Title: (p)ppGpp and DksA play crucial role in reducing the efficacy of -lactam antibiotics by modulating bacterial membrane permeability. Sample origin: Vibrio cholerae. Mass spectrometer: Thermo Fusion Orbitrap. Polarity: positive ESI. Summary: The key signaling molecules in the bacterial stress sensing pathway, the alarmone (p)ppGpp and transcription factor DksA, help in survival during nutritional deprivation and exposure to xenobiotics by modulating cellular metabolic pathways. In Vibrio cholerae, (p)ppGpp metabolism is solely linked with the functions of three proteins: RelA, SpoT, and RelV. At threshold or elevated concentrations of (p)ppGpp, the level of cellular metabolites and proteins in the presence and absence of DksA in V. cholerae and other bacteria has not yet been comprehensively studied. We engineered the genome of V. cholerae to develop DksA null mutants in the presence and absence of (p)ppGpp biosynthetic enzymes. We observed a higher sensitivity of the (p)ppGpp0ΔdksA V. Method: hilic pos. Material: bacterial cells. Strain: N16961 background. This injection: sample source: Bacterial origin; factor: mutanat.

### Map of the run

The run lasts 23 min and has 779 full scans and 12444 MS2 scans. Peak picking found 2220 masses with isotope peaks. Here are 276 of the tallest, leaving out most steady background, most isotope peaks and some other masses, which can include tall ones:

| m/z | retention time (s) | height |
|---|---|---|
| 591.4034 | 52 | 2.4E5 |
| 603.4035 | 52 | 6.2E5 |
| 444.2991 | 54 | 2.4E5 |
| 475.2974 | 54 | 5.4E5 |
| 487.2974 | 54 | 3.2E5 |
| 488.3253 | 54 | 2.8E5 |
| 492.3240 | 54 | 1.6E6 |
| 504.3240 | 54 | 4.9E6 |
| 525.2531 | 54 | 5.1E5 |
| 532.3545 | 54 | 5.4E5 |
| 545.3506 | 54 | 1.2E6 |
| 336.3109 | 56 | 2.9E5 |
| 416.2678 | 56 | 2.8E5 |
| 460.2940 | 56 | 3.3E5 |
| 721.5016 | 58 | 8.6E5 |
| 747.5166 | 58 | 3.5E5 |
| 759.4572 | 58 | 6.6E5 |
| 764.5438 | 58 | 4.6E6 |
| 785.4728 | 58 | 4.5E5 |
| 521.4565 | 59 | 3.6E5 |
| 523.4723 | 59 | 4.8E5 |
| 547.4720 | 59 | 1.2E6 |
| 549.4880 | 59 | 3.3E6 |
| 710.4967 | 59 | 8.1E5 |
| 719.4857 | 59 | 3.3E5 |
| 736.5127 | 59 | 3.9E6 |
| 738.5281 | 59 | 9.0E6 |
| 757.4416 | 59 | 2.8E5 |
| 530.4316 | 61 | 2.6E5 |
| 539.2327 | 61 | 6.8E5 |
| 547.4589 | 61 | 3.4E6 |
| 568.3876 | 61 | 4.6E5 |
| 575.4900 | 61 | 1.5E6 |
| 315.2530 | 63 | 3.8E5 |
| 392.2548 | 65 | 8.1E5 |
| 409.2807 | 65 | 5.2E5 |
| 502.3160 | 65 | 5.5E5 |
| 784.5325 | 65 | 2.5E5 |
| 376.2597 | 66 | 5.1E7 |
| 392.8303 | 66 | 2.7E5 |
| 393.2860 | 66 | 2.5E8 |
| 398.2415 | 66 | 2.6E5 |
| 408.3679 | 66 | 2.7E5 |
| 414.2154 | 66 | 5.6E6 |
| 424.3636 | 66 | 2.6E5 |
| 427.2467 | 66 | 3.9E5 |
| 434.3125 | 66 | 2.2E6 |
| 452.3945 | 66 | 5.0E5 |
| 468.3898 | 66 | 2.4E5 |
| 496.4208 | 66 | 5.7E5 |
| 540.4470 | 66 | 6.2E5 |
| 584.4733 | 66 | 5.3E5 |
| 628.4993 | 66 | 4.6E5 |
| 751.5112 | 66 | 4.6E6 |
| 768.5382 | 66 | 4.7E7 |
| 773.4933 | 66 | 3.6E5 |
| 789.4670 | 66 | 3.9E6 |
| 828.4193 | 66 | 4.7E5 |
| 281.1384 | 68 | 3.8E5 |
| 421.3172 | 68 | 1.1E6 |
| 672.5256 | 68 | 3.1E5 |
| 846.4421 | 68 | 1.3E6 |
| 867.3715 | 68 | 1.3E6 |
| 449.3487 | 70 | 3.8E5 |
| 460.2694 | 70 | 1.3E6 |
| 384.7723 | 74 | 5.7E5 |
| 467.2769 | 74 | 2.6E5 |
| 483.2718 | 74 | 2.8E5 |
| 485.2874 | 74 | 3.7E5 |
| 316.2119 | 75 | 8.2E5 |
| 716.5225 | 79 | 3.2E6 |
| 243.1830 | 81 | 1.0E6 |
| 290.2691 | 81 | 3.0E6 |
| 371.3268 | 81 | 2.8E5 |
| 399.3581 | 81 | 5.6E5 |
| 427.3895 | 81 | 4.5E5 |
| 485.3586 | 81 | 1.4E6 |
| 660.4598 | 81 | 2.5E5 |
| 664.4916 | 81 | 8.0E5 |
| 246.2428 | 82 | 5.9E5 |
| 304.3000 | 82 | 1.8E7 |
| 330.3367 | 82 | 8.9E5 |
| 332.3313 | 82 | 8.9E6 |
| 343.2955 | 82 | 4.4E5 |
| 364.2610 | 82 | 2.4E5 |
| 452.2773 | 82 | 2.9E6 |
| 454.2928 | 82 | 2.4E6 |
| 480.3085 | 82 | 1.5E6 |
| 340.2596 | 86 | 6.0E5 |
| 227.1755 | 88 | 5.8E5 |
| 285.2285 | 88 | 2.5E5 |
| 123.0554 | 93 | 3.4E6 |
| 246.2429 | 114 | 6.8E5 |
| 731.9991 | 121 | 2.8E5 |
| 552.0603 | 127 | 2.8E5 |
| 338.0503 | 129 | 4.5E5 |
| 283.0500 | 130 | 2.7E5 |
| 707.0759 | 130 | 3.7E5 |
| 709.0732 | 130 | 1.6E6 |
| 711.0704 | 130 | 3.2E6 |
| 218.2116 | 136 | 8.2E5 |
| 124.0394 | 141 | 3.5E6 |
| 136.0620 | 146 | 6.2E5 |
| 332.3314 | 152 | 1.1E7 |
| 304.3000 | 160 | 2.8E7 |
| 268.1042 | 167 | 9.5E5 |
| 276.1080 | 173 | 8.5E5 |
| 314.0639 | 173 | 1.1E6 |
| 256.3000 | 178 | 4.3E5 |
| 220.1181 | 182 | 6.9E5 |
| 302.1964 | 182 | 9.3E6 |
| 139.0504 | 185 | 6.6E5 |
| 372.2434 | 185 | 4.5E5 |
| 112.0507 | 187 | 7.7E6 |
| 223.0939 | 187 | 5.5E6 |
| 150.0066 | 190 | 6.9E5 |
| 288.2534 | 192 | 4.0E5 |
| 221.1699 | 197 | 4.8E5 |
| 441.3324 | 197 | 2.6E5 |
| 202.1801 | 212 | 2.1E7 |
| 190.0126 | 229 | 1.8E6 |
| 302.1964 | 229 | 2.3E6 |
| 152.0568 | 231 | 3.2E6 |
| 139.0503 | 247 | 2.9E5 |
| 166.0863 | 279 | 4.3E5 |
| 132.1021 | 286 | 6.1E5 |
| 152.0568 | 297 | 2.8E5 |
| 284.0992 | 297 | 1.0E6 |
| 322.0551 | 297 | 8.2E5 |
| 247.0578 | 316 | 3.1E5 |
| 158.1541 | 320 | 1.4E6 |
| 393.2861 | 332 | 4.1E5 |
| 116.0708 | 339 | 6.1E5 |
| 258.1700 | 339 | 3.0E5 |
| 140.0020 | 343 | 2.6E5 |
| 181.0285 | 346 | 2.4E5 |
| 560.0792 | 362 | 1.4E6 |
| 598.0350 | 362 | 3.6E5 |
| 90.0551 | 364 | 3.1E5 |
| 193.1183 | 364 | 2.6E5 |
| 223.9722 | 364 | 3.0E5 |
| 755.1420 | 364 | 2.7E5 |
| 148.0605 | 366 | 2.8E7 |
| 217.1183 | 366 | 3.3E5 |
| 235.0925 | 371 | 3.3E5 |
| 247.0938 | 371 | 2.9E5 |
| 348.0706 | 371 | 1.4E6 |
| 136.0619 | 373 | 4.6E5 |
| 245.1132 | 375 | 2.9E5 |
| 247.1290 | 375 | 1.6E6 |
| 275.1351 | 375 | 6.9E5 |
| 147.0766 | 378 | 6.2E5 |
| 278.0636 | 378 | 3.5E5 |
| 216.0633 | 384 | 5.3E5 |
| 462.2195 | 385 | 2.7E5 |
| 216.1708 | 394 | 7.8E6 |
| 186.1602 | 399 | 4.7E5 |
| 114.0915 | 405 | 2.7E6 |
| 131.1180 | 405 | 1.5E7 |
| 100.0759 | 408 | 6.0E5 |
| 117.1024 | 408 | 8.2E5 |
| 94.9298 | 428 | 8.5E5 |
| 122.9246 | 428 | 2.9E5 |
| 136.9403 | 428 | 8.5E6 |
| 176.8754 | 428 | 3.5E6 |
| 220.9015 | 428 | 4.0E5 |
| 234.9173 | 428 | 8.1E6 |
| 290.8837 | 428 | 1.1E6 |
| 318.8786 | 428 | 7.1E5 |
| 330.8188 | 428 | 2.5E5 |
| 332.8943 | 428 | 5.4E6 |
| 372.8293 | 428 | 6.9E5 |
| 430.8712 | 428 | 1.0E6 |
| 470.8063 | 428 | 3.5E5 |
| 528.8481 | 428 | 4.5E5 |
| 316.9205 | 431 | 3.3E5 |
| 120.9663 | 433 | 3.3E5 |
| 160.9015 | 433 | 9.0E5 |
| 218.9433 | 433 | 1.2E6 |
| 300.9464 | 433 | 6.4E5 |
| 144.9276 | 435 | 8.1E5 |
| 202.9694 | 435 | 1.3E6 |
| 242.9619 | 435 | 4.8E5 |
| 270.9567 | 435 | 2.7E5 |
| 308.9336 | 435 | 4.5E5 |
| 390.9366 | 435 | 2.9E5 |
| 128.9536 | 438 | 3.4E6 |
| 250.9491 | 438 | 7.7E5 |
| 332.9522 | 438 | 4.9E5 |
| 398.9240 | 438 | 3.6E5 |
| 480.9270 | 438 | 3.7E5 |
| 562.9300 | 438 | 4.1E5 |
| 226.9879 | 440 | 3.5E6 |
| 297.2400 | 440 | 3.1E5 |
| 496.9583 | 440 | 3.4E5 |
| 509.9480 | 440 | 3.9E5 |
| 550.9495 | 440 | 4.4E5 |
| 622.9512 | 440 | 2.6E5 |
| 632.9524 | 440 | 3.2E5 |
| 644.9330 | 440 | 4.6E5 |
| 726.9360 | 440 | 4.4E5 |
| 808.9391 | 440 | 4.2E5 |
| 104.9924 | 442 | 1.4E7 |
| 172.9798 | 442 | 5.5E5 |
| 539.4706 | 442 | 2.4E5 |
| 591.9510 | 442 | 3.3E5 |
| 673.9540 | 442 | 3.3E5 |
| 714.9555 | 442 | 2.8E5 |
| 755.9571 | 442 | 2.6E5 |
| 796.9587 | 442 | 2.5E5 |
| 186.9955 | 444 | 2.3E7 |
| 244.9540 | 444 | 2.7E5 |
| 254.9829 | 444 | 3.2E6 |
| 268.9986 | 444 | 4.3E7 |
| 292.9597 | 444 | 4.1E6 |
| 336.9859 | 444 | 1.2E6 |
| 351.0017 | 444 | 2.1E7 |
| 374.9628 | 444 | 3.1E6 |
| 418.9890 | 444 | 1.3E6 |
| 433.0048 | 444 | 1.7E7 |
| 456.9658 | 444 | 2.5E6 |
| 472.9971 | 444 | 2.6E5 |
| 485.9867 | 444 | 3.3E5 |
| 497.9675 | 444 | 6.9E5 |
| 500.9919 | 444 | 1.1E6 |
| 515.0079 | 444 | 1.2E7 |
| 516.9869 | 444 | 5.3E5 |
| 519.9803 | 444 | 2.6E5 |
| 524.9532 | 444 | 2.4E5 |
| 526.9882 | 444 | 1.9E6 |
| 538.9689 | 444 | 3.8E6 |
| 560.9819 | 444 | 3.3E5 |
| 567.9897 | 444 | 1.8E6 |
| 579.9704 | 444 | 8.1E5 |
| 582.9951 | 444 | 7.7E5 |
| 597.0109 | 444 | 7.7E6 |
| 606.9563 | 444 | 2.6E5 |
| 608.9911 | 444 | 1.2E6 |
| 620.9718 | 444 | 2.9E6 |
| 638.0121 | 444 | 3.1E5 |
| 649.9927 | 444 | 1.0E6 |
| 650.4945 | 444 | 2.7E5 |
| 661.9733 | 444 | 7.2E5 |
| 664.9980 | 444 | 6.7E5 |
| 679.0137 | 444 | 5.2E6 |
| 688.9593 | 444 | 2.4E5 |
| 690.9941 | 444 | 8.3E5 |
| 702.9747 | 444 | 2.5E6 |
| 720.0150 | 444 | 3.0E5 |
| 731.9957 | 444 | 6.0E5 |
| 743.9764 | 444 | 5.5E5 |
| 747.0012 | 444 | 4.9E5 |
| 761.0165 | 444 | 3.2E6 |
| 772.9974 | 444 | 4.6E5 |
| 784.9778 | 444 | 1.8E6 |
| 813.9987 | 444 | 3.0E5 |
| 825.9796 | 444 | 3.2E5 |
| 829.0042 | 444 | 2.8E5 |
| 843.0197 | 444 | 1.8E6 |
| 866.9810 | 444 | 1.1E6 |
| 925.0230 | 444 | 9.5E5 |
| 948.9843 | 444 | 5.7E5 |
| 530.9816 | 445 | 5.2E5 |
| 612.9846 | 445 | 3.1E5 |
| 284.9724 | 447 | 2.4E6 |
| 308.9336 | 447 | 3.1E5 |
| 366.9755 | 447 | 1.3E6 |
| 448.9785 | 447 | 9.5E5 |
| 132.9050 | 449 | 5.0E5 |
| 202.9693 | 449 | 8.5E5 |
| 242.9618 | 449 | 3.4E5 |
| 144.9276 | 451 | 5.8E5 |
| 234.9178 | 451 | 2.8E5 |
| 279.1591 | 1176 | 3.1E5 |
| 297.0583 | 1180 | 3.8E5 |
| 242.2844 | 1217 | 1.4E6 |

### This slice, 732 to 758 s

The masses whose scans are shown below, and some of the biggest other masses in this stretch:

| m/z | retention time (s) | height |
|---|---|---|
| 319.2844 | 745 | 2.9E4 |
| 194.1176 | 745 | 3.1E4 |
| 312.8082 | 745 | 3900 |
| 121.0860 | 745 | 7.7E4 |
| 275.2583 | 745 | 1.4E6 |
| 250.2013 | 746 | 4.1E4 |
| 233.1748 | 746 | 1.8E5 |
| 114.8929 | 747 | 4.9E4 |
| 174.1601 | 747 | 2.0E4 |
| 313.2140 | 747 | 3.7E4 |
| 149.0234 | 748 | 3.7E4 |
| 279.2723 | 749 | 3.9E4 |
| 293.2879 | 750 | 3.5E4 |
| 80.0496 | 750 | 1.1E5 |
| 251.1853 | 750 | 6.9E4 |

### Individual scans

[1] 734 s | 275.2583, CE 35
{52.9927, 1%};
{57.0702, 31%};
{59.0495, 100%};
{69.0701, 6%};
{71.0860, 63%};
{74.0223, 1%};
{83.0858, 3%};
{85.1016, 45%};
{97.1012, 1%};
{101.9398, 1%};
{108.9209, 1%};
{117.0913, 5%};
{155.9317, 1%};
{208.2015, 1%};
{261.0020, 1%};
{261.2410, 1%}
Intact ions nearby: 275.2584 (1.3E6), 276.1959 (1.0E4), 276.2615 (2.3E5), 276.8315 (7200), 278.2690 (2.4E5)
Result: Likely formula C16H34O3 ([M+H]+, ion C16H35O3+).
Possible structures for C16H34O3 [M+H]+ (probability):
- 11% 1-(1-decoxypropan-2-yloxy)propan-2-ol, CCCCCCCCCCOCC(C)OCC(C)O
- 8% CC(C)CCCC(C)CCOCC(C)OCC(C)O (in silico)
- 81% something else
Annotated peaks:
- 117.0913 C6H13O2+
- 85.1016 C6H13+
- 71.0860 C5H11+
- 69.0701 C5H9+
- 59.0495 C3H7O+
- 57.0702 C4H9+

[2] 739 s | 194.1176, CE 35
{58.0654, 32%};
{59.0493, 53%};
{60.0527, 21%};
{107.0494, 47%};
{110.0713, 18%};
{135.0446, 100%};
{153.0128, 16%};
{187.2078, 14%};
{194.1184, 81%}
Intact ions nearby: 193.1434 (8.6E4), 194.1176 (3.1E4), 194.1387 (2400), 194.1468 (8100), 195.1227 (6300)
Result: Likely formula C11H15NO2 ([M+H]+, ion C11H16NO2+).
Annotated peaks:
- 194.1184 C11H16NO2+ (precursor)
- 135.0446 C8H7O2+ (C3H9N lost)
- 107.0494 C7H7O+ (C4H9NO lost)
- 59.0493 C3H7O+
- 58.0654 C3H8N+

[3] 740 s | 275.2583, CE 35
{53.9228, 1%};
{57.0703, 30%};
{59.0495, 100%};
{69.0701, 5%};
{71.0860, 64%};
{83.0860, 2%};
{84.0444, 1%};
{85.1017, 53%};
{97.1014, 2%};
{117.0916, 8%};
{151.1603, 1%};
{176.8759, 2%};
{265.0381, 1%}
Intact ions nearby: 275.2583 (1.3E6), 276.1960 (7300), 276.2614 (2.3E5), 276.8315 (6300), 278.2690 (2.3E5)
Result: Likely formula C16H34O3 ([M+H]+, ion C16H35O3+).
Possible structures for C16H34O3 [M+H]+ (probability):
- 11% 1-(1-decoxypropan-2-yloxy)propan-2-ol, CCCCCCCCCCOCC(C)OCC(C)O
- 8% CC(C)CCCC(C)CCOCC(C)OCC(C)O (in silico)
- 81% something else
Annotated peaks:
- 117.0916 C6H13O2+
- 85.1017 C6H13+
- 71.0860 C5H11+
- 69.0701 C5H9+
- 59.0495 C3H7O+
- 57.0703 C4H9+

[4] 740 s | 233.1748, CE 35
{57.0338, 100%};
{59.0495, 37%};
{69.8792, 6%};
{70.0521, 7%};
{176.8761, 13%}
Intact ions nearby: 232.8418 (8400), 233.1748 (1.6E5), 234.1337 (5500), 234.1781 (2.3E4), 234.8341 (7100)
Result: Best ion formula, uncertain: C12H25O4+.
Possible structures (probability):
- 4% CC(O)COC(C)COCC(C)OCC(C)O as [M+H-H2O]+
- 4% Tetrapropylene glycol, CC(O)COC(C)COC(C)COC(C)CO as [M+H-H2O]+
- 3% CC=COCC(C)OCC(C)OCC(C)O as [M+H]+
- 89% something else
Annotated peaks:
- 59.0495 C3H7O+
- 57.0338 C3H5O+

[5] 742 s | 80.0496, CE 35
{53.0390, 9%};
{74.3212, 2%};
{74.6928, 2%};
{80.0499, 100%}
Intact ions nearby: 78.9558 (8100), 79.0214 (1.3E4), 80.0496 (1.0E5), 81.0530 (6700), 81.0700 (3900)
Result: Ion formula C5H6N+; adduct and structure open. This scan alone may not settle the call.
Annotated peaks:
- 80.0499 C5H6N+ (precursor)
- 53.0390 C4H5+ (HCN lost)

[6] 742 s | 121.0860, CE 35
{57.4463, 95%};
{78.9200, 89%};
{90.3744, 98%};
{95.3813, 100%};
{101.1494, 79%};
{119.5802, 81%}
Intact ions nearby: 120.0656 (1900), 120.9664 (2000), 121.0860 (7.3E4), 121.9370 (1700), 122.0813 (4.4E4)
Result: Best ion formula, uncertain: C5H13O3+. This scan alone may not settle the call. Much of the strong signal is not assigned to this ion.

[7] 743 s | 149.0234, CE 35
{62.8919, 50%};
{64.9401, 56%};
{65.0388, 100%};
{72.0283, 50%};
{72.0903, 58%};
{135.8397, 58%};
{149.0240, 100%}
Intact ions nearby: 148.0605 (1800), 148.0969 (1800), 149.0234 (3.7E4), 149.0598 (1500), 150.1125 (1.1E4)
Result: Ion formula C8H5O3+; adduct and structure open. May be an in-source fragment. Much of the strong signal is not assigned to this ion.

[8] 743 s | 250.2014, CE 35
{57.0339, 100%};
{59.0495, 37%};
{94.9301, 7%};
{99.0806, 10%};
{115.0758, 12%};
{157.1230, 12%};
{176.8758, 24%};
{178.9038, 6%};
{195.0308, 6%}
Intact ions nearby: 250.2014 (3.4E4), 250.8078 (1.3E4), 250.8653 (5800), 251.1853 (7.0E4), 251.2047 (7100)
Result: Best ion formula, uncertain: C12H28NO4+.
Possible structures for C12H24O4 [M+NH4]+ (probability):
- 31% C=CCOCC(C)OCC(C)OCC(C)O
- 5% 2-[2-(2-prop-2-enoxypropoxy)propoxy]propan-1-ol, C=CCOC(C)COC(C)COC(C)CO
- 64% something else
Annotated peaks:
- 157.1230 C9H17O2+
- 115.0758 C6H11O2+
- 99.0806 C6H11O+
- 59.0495 C3H7O+
- 57.0339 C3H5O+

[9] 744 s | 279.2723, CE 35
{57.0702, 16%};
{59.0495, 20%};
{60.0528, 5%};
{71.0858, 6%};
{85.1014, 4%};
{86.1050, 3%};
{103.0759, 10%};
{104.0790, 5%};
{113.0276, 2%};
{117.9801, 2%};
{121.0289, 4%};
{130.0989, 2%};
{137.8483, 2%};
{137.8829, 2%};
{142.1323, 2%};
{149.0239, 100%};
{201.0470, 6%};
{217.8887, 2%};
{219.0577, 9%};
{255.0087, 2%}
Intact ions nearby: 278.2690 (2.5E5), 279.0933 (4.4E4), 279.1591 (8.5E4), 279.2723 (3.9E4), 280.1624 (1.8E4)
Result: Ion formula C15H36NO3+; adduct and structure open. The selected precursor is its M+1 isotope peak. The spectrum may be mixed.

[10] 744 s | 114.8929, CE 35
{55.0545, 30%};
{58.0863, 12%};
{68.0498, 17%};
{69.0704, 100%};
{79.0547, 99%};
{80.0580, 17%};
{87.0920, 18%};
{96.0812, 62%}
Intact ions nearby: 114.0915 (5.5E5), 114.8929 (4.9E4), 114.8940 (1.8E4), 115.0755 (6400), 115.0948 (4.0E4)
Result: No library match. No confident formula. The spectrum may be mixed.

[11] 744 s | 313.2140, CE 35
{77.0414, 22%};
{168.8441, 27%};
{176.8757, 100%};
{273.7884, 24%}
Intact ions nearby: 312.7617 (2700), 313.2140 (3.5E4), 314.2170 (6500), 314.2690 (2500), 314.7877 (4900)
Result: Ion formula C16H34KO3+; adduct and structure open. This ion alone may not settle the call. Much of the strong signal is not assigned to this ion.

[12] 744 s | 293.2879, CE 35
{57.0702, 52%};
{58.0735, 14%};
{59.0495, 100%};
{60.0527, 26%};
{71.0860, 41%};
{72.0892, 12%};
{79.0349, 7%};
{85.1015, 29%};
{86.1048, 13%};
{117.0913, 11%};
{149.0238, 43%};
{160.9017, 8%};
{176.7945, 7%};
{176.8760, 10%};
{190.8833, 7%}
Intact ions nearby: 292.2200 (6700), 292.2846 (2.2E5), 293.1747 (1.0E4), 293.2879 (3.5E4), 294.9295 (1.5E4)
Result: Likely formula C16H34O3 ([M+NH4]+, ion C16H38NO3+). The selected precursor is its M+1 isotope peak.

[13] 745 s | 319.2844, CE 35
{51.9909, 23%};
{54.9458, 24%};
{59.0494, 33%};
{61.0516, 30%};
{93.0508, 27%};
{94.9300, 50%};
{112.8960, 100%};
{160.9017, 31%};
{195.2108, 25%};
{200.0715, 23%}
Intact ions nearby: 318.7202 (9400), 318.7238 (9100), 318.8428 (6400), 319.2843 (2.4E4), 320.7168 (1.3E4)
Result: Best ion formula, uncertain: C18H39O4+. This scan alone may not settle the call. Much of the strong signal is not assigned to this ion. The spectrum may be mixed.

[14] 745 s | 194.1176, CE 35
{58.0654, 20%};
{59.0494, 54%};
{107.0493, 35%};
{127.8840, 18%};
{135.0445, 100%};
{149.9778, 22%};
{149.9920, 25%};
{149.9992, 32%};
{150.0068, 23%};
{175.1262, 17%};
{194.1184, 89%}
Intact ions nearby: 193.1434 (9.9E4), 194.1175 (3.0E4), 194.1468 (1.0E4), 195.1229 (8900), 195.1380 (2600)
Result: Likely formula C11H15NO2 ([M+H]+, ion C11H16NO2+).
Possible structures for C11H15NO2 [M+H]+ (probability):
- 18% Butyl 4-aminobenzoate, CCCCOC(=O)c1ccc(N)cc1
- 3% pentyl pyridine-4-carboxylate, CCCCCOC(=O)c1ccncc1
- 79% something else
Annotated peaks:
- 194.1184 C11H16NO2+ (precursor)
- 135.0445 C8H7O2+ (C3H9N lost)
- 107.0493 C7H7O+ (C4H9NO lost)
- 59.0494 C3H7O+
- 58.0654 C3H8N+

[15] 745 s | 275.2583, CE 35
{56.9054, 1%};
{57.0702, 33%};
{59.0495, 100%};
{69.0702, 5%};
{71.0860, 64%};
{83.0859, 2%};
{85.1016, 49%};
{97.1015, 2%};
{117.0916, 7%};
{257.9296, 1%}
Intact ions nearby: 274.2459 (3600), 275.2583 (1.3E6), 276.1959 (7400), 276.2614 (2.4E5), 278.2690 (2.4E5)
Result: Likely formula C16H34O3 ([M+H]+, ion C16H35O3+).
Possible structures for C16H34O3 [M+H]+ (probability):
- 11% 1-(1-decoxypropan-2-yloxy)propan-2-ol, CCCCCCCCCCOCC(C)OCC(C)O
- 8% CC(C)CCCC(C)CCOCC(C)OCC(C)O (in silico)
- 81% something else
Annotated peaks:
- 117.0916 C6H13O2+
- 85.1016 C6H13+
- 71.0860 C5H11+
- 69.0702 C5H9+
- 59.0495 C3H7O+
- 57.0702 C4H9+

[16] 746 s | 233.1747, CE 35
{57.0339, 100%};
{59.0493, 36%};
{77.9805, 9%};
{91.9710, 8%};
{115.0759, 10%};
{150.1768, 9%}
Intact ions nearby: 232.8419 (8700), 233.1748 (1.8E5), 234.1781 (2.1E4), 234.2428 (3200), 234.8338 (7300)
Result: Ion formula C12H25O4+; adduct and structure open.
Possible structures (probability):
- 5% C=CCOCC(C)OCC(C)OCC(C)O as [M+H]+
- 5% Tetrapropylene glycol, CC(O)COC(C)COC(C)COC(C)CO as [M+H-H2O]+
- 90% something else
Annotated peaks:
- 115.0759 C6H11O2+
- 59.0493 C3H7O+
- 57.0339 C3H5O+

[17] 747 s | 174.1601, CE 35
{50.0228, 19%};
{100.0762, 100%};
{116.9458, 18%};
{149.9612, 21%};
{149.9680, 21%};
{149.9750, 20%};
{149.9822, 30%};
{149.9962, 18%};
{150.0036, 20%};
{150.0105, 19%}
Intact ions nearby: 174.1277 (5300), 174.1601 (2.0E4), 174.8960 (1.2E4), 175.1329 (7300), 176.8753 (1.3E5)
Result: Ion formula C8H20N3O+; adduct and structure open. This scan alone may not settle the call. Much of the strong signal is not assigned to this ion. The spectrum may be mixed.

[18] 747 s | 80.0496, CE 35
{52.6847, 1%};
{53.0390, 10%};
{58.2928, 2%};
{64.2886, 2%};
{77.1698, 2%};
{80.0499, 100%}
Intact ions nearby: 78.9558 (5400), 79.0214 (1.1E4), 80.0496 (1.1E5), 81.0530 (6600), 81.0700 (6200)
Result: Ion formula C5H6N+; adduct and structure open. This scan alone may not settle the call.
Annotated peaks:
- 80.0499 C5H6N+ (precursor)
- 53.0390 C4H5+ (HCN lost)

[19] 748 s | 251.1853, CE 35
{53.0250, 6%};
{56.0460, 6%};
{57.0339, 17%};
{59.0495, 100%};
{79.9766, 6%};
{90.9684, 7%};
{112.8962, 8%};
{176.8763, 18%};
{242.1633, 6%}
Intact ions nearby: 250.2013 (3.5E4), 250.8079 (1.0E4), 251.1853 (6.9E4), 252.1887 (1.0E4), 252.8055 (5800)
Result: Ion formula C12H27O5+; adduct and structure open. This ion alone may not settle the call.
Annotated peaks:
- 59.0495 C3H7O+
- 57.0339 C3H5O+

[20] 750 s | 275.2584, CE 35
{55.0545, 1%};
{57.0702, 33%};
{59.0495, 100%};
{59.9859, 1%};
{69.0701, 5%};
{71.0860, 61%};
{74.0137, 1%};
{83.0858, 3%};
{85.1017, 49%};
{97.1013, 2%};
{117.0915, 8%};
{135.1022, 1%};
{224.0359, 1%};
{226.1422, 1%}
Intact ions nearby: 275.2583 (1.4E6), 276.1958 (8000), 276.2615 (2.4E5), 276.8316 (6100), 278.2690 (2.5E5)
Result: Likely formula C16H34O3 ([M+H]+, ion C16H35O3+).
Possible structures for C16H34O3 [M+H]+ (probability):
- 11% 1-(1-decoxypropan-2-yloxy)propan-2-ol, CCCCCCCCCCOCC(C)OCC(C)O
- 8% CC(C)CCCC(C)CCOCC(C)OCC(C)O (in silico)
- 81% something else
Annotated peaks:
- 117.0915 C6H13O2+
- 85.1017 C6H13+
- 71.0860 C5H11+
- 69.0701 C5H9+
- 59.0495 C3H7O+
- 57.0702 C4H9+

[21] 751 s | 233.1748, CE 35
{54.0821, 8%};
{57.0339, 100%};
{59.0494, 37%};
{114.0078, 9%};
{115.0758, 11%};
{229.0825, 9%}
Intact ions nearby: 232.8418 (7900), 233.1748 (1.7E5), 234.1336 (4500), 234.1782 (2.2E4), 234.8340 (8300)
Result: Ion formula C12H25O4+; adduct and structure open.
Possible structures (probability):
- 5% C=CCOCC(C)OCC(C)OCC(C)O as [M+H]+
- 5% Tetrapropylene glycol, CC(O)COC(C)COC(C)COC(C)CO as [M+H-H2O]+
- 90% something else
Annotated peaks:
- 115.0758 C6H11O2+
- 59.0494 C3H7O+
- 57.0339 C3H5O+

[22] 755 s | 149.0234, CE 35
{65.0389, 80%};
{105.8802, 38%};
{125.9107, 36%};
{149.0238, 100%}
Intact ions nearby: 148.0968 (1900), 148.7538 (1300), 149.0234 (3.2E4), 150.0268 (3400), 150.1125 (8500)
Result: Ion formula C8H5O3+; adduct and structure open. May be an in-source fragment.
Annotated peaks:
- 149.0238 C8H5O3+ (precursor)
- 65.0389 C5H5+ (C3O3 lost)

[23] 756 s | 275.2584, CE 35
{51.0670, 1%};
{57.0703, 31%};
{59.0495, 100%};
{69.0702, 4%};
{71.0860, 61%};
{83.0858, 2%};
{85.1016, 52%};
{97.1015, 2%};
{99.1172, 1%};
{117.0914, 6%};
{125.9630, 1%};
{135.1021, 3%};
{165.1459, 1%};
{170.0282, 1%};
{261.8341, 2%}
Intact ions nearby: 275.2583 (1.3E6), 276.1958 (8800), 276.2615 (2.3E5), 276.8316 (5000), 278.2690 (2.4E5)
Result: Likely formula C16H34O3 ([M+H]+, ion C16H35O3+).
Possible structures for C16H34O3 [M+H]+ (probability):
- 11% 1-(1-decoxypropan-2-yloxy)propan-2-ol, CCCCCCCCCCOCC(C)OCC(C)O
- 8% CC(C)CCCC(C)CCOCC(C)OCC(C)O (in silico)
- 81% something else
Annotated peaks:
- 117.0914 C6H13O2+
- 85.1016 C6H13+
- 71.0860 C5H11+
- 69.0702 C5H9+
- 59.0495 C3H7O+
- 57.0703 C4H9+

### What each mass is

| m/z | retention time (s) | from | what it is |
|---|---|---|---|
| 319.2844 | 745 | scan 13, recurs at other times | tentatively C18H39O4+ (the spectrum may be mixed) (perhaps background, or a peak's tail) |
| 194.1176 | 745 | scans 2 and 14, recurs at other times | probably C11H15NO2 [M+H]+ (perhaps background, or a peak's tail) |
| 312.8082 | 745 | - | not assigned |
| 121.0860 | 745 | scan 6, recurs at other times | tentatively C5H13O3+ (the spectrum may be mixed) (perhaps background, or a peak's tail) |
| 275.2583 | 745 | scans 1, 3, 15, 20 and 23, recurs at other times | probably C16H34O3 [M+H]+ (perhaps background, or a peak's tail) |
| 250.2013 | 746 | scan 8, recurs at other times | tentatively C12H28NO4+ (perhaps background, or a peak's tail) |
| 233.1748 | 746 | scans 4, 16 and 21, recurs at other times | tentatively C12H25O4+ (perhaps background, or a peak's tail) |
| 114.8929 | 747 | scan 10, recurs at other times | not assigned (perhaps background, or a peak's tail) |
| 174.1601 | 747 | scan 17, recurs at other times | probably C8H20N3O+ (the spectrum may be mixed) (perhaps background, or a peak's tail) |
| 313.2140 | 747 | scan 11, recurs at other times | probably C16H34KO3+ (the spectrum may be mixed) (perhaps background, or a peak's tail) |
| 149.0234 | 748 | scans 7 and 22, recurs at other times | probably C8H5O3+ (the spectrum may be mixed) (perhaps background, or a peak's tail) |
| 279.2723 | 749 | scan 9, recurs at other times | perhaps an isotope peak of C15H36NO3+ (perhaps background, or a peak's tail) |
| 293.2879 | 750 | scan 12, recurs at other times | perhaps an isotope peak of C16H38NO3+ (perhaps background, or a peak's tail) |
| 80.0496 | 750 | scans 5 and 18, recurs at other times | probably C5H6N+ (perhaps background, or a peak's tail) |
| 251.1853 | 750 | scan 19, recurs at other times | probably C12H27O5+ (perhaps background, or a peak's tail) |